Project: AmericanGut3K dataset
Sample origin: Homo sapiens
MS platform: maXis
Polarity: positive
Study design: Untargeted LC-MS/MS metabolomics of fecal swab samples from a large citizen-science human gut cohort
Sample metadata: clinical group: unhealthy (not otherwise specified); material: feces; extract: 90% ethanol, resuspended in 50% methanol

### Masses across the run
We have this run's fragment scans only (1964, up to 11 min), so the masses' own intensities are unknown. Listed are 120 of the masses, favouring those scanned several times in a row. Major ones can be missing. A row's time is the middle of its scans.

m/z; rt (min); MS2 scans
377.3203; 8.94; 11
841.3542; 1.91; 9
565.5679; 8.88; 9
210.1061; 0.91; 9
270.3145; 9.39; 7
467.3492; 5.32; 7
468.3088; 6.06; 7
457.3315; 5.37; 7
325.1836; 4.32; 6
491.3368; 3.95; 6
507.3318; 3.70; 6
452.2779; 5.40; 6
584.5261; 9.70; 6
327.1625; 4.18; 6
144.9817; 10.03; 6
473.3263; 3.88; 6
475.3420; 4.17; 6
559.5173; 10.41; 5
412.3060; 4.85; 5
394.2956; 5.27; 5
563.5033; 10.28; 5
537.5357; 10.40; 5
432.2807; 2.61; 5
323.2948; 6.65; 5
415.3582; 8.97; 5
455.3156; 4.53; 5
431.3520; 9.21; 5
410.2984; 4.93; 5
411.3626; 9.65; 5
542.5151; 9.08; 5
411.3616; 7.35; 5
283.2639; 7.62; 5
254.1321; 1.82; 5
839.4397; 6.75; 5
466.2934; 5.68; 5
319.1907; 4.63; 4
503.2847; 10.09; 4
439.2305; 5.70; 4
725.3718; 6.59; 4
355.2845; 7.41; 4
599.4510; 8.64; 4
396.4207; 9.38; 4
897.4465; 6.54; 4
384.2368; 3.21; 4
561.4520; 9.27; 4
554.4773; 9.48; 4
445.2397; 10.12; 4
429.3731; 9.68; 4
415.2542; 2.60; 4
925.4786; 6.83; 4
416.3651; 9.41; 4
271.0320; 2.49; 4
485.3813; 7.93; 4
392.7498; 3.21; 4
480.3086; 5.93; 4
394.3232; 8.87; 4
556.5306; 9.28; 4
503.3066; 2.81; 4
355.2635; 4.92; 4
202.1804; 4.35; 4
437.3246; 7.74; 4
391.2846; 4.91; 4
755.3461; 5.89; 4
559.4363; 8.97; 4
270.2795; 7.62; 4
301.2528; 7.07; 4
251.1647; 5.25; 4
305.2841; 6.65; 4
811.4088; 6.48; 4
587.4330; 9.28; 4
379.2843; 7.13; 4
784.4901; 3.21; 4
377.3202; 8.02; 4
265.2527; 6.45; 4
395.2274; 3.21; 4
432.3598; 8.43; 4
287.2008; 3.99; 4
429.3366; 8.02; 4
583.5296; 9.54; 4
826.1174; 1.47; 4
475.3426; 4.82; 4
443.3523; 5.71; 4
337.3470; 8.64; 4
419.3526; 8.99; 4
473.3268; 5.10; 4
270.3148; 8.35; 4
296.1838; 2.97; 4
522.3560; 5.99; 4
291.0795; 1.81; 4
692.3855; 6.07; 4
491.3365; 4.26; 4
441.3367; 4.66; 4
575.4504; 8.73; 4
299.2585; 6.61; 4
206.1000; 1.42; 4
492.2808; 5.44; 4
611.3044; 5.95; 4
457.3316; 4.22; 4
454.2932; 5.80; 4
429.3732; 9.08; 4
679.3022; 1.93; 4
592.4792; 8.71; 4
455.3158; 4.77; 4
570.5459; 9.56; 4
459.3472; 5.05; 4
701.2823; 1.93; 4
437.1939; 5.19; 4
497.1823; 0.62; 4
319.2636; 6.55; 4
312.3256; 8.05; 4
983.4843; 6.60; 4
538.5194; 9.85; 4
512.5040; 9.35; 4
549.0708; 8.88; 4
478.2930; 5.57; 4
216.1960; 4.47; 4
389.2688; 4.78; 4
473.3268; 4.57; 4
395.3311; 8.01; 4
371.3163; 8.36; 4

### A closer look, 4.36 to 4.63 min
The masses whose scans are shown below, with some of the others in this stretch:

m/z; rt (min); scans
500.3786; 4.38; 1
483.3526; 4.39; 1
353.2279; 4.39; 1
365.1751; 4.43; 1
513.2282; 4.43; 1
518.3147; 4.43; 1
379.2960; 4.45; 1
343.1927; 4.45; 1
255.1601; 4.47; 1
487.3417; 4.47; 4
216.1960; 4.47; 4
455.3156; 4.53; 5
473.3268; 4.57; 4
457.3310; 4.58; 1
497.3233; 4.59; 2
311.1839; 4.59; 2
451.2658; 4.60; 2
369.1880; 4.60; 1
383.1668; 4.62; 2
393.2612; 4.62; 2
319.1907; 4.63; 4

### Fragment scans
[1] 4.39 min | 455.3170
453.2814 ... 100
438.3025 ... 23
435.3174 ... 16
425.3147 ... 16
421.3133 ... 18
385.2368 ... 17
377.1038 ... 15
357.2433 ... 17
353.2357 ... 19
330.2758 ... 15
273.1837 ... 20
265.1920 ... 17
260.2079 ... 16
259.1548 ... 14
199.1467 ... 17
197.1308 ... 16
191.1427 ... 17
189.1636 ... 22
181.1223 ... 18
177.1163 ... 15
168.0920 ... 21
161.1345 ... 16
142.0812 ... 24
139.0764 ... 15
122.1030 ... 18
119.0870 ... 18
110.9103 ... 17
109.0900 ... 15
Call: Low-mass fragments fit 139.0764 C8H11O2+.

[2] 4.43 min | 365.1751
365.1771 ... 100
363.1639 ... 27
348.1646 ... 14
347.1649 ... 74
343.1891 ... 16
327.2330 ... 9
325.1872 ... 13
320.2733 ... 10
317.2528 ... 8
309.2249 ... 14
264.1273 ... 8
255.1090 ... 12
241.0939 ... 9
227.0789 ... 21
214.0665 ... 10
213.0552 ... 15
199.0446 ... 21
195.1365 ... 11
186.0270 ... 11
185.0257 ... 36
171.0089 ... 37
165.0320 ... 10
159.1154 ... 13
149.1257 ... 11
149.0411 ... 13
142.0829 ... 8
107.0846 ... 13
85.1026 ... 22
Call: Ion formula probably C18H30NaO4S+. Another ion of the same compound would help confirm this.

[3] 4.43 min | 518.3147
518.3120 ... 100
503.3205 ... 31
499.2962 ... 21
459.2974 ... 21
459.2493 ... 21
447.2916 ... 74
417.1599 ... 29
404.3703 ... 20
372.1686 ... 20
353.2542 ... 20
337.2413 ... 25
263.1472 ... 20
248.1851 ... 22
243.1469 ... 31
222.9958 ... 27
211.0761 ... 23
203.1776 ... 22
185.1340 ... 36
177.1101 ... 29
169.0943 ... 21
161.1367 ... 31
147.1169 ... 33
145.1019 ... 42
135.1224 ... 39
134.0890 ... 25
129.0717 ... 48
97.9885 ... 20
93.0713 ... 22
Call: Low-mass fragments fit 147.1169 C11H15+, 145.1019 C11H13+.

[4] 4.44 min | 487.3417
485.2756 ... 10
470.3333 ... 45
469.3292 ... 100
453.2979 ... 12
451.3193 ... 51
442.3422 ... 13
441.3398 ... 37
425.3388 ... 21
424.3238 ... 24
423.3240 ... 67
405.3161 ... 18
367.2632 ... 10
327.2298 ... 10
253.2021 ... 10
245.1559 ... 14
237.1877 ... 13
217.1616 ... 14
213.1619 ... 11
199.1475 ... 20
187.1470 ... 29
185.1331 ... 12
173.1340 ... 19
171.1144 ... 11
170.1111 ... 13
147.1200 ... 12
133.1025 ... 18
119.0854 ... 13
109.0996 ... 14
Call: Ion C30H47O5+, likely [M+H]+ of C30H46O5; structure open.
Annotated peaks: 119.0854 = C9H11+; 185.1331 = C14H17+; 187.1470 = C14H19+; 199.1475 = C15H19+; 327.2298 = C22H31O2+; 367.2632 = C25H35O2+; 405.3161 = C29H41O+; 423.3240 = C29H43O2+ (loss of CH2O2 + H2O); 425.3388 = C29H45O2+ (loss of CH2O3); 451.3193 = C30H43O3+ (loss of 2 H2O); 453.2979 = C29H41O4+; 469.3292 = C30H45O4+ (loss of H2O)

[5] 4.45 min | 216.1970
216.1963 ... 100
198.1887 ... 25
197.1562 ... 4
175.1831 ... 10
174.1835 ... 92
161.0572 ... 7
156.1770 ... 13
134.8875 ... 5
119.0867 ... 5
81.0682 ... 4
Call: Ion formula probably C12H26NO2+. A better scan would help confirm this.

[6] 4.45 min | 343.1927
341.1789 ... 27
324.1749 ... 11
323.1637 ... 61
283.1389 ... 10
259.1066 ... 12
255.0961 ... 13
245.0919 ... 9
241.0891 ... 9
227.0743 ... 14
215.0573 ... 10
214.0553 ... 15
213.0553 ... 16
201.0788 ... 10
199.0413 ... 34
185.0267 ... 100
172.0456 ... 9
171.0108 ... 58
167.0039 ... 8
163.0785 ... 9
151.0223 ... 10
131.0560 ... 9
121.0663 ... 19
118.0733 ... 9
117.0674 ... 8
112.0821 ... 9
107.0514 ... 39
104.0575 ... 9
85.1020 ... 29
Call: Ion formula probably C18H31O4S+.
Annotated peaks: 85.1020 = C6H13+; 163.0785 = C7H15O2S+; 171.0108 = C7H7O3S+; 185.0267 = C8H9O3S+; 199.0413 = C9H11O3S+; 227.0743 = C11H15O3S+; 241.0891 = C12H17O3S+; 324.1749 = C18H28O3S+•

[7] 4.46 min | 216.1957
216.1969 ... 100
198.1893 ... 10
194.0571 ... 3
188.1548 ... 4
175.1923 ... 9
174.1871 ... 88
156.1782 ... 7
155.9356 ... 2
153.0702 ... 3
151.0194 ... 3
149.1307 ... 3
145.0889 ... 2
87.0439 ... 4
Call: Composition C12H26NO2+; not identified further. A better scan would help confirm this.

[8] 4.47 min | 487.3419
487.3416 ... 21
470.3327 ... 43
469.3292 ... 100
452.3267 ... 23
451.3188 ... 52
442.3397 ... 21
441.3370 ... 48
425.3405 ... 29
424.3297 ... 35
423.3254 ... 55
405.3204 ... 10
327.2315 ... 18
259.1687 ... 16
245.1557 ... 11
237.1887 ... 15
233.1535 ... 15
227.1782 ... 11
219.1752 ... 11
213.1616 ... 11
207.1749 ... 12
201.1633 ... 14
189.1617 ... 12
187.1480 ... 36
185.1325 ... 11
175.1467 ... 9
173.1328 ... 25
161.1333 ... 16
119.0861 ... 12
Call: Composition C30H47O5+; not identified further.
Annotated peaks: 119.0861 = C9H11+; 161.1333 = C12H17+; 173.1328 = C13H17+; 185.1325 = C14H17+; 187.1480 = C14H19+; 201.1633 = C15H21+; 207.1749 = C14H23O+; 219.1752 = C15H23O+; 227.1782 = C17H23+; 233.1535 = C15H21O2+; 259.1687 = C17H23O2+; 327.2315 = C22H31O2+; 423.3254 = C29H43O2+ (loss of CH2O2 + H2O); 425.3405 = C29H45O2+ (loss of CH2O3); 441.3370 = C29H45O3+ (loss of CH2O2); 451.3188 = C30H43O3+ (loss of 2 H2O); 452.3267 = C30H44O3+•; 469.3292 = C30H45O4+ (loss of H2O); 487.3416 = C30H47O5+ precursor

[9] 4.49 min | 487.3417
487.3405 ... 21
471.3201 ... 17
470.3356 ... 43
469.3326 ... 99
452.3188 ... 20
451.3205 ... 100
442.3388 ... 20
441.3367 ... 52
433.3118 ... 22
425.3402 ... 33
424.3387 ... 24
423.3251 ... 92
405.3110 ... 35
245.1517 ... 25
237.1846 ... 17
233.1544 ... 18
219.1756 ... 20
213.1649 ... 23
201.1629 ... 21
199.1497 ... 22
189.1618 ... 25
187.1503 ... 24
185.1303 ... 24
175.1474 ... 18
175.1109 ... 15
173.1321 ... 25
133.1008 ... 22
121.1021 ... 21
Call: Ion C30H47O5+, likely [M+H]+ of C30H46O5; structure open.
Annotated peaks: 121.1021 = C9H13+; 133.1008 = C10H13+; 173.1321 = C13H17+; 175.1109 = C12H15O+; 175.1474 = C13H19+; 201.1629 = C15H21+; 213.1649 = C16H21+; 219.1756 = C15H23O+; 233.1544 = C15H21O2+; 237.1846 = C15H25O2+; 423.3251 = C29H43O2+ (loss of CH2O2 + H2O); 425.3402 = C29H45O2+ (loss of CH2O3); 433.3118 = C30H41O2+ (loss of 3 H2O); 441.3367 = C29H45O3+ (loss of CH2O2); 451.3205 = C30H43O3+ (loss of 2 H2O); 469.3326 = C30H45O4+ (loss of H2O); 487.3405 = C30H47O5+ precursor

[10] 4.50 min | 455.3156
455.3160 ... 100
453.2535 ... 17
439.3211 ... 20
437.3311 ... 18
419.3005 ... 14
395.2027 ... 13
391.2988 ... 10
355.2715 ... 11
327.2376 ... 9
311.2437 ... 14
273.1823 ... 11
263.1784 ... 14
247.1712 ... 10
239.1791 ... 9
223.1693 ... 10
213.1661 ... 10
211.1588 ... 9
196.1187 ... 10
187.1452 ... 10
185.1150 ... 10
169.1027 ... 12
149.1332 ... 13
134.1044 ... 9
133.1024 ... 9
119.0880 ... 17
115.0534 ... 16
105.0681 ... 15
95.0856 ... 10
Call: Ion formula probably C29H43O4+.

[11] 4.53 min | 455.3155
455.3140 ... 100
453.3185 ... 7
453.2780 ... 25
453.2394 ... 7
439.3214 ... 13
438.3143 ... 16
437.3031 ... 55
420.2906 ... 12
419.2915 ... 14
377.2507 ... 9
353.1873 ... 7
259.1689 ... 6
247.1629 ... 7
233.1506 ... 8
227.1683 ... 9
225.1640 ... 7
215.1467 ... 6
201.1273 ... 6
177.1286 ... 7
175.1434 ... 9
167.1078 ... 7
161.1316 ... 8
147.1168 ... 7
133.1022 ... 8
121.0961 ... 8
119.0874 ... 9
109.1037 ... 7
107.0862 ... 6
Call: Ion formula probably C29H43O4+.

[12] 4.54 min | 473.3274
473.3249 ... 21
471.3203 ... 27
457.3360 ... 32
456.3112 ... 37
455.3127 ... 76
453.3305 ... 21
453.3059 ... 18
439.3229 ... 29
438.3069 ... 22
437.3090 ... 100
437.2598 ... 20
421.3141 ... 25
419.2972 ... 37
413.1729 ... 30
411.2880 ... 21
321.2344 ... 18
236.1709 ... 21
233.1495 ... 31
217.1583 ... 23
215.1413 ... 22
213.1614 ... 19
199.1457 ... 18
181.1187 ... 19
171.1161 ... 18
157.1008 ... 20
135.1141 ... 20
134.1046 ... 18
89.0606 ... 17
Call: Composition C29H45O5+; not identified further. A better scan would help confirm this. Some main peaks are unassigned, so the spectrum may be mixed.

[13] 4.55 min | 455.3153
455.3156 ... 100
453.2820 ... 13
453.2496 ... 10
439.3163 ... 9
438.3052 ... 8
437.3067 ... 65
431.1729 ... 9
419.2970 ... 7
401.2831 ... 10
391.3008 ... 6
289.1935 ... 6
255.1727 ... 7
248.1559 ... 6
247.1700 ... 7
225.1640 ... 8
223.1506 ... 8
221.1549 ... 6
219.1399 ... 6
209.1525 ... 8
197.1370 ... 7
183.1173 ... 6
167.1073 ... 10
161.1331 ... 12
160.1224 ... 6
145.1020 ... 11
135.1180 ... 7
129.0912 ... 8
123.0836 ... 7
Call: Ion formula probably C29H43O4+.
Annotated peaks: 129.0912 = C7H13O2+; 145.1020 = C11H13+; 161.1331 = C12H17+; 167.1073 = C10H15O2+; 183.1173 = C14H15+; 209.1525 = C13H21O2+; 221.1549 = C14H21O2+; 225.1640 = C17H21+; 247.1700 = C16H23O2+; 255.1727 = C18H23O+; 391.3008 = C28H39O+ (loss of CH2O2 + H2O); 401.2831 = C29H37O+ (loss of 3 H2O); 419.2970 = C29H39O2+ (loss of 2 H2O); 437.3067 = C29H41O3+ (loss of H2O); 455.3156 = C29H43O4+ precursor

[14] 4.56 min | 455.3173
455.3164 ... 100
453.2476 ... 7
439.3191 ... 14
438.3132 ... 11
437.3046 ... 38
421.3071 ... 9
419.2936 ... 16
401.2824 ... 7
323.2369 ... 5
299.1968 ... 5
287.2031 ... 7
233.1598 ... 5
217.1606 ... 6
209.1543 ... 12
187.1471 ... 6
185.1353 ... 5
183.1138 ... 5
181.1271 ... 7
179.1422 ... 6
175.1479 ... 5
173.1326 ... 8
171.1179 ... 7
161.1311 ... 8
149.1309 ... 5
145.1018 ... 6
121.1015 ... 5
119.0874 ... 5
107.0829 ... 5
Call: Ion formula probably C29H43O4+. A better scan would help confirm this.
Annotated peaks: 121.1015 = C9H13+; 145.1018 = C11H13+; 171.1179 = C13H15+; 173.1326 = C13H17+; 175.1479 = C13H19+; 179.1422 = C12H19O+; 187.1471 = C14H19+; 209.1543 = C13H21O2+; 323.2369 = C23H31O+; 401.2824 = C29H37O+ (loss of 3 H2O); 419.2936 = C29H39O2+ (loss of 2 H2O); 437.3046 = C29H41O3+ (loss of H2O); 438.3132 = C29H42O3+•; 455.3164 = C29H43O4+ precursor

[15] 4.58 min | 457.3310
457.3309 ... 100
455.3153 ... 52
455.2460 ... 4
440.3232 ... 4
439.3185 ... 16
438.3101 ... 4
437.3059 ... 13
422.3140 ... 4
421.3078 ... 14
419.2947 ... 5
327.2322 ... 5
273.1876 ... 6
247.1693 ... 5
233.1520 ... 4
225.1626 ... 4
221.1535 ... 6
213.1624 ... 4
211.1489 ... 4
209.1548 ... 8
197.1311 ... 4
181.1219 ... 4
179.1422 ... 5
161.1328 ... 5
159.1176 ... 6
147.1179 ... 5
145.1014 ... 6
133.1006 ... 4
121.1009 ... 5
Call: Composition C29H45O4+; not identified further. A better scan would help confirm this.

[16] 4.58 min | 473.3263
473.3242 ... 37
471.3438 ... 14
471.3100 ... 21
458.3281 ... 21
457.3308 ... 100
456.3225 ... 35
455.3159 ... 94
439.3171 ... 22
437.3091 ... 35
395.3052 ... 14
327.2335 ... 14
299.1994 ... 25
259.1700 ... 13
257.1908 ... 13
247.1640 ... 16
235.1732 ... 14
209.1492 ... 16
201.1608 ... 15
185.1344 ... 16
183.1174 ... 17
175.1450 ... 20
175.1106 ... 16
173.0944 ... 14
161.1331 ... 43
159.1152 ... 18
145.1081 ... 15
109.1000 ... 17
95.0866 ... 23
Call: Composition C29H45O5+; not identified further. A better scan would help confirm this.

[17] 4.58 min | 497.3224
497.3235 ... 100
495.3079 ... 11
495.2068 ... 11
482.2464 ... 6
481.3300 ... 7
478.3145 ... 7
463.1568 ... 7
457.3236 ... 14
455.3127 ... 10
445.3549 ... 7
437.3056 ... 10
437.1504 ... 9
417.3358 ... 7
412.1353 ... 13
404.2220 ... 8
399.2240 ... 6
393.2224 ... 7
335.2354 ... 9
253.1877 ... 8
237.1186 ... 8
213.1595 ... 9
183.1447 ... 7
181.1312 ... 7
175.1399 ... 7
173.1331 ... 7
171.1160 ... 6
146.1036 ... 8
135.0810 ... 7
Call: Ion formula probably C29H46NaO5+. Another ion of the same compound would help confirm this.

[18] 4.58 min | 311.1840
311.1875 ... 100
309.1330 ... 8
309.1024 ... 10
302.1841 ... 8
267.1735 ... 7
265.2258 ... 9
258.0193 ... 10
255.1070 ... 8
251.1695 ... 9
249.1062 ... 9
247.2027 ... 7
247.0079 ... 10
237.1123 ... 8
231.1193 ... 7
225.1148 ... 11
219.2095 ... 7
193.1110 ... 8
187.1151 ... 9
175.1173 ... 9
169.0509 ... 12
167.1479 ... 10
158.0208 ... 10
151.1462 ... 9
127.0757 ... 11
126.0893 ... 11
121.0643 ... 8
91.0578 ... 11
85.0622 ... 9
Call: Ion formula probably C17H27O5+. A better scan would help confirm this.

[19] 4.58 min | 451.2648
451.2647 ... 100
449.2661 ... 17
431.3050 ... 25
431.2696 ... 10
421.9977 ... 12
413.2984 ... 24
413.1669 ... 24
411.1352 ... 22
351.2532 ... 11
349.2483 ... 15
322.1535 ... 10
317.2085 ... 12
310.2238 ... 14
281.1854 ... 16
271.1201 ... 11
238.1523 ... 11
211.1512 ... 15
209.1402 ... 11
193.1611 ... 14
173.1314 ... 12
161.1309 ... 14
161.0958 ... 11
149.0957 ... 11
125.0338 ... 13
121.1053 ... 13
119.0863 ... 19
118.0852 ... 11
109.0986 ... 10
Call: Ion formula probably C20H39N2O9+. Another ion of the same compound would help confirm this.

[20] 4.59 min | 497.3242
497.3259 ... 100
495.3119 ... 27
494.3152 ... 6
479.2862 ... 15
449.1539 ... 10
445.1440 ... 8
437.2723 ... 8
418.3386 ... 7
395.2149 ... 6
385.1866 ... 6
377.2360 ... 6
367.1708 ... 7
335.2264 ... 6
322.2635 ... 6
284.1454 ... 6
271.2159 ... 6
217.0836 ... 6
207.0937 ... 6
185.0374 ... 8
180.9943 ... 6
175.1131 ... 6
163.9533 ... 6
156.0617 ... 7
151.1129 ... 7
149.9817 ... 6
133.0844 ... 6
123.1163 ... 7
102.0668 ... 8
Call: Composition C29H46NaO5+; not identified further. Another ion of the same compound would help confirm this.

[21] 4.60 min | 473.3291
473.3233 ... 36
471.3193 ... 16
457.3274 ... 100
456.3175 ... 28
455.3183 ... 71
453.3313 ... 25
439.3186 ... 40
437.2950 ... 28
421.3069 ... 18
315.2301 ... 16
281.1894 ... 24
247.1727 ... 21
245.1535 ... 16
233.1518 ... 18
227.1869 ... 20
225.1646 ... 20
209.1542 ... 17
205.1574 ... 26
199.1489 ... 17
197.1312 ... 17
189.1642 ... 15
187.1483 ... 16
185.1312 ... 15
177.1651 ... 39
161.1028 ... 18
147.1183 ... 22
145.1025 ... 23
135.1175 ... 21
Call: Composition C29H45O5+; not identified further. A better scan would help confirm this.

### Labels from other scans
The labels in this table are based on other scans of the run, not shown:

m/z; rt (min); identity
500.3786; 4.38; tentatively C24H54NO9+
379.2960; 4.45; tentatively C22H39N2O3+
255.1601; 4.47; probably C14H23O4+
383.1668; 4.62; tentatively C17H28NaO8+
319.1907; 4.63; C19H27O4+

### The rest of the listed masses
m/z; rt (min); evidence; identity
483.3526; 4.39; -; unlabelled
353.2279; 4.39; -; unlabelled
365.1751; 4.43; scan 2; tentatively C18H30NaO4S+
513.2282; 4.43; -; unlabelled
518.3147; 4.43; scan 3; unlabelled
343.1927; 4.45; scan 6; tentatively C18H31O4S+
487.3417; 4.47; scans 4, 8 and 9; probably C30H46O5 [M+H]+
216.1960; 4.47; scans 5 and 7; tentatively C12H26NO2+
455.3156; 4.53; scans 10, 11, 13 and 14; tentatively C29H43O4+
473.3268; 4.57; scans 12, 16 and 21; probably C29H45O5+ (the spectrum may be mixed)
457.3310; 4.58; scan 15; probably C29H45O4+
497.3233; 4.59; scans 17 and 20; tentatively C29H46NaO5+
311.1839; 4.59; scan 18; tentatively C17H27O5+
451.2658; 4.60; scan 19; tentatively C20H39N2O9+
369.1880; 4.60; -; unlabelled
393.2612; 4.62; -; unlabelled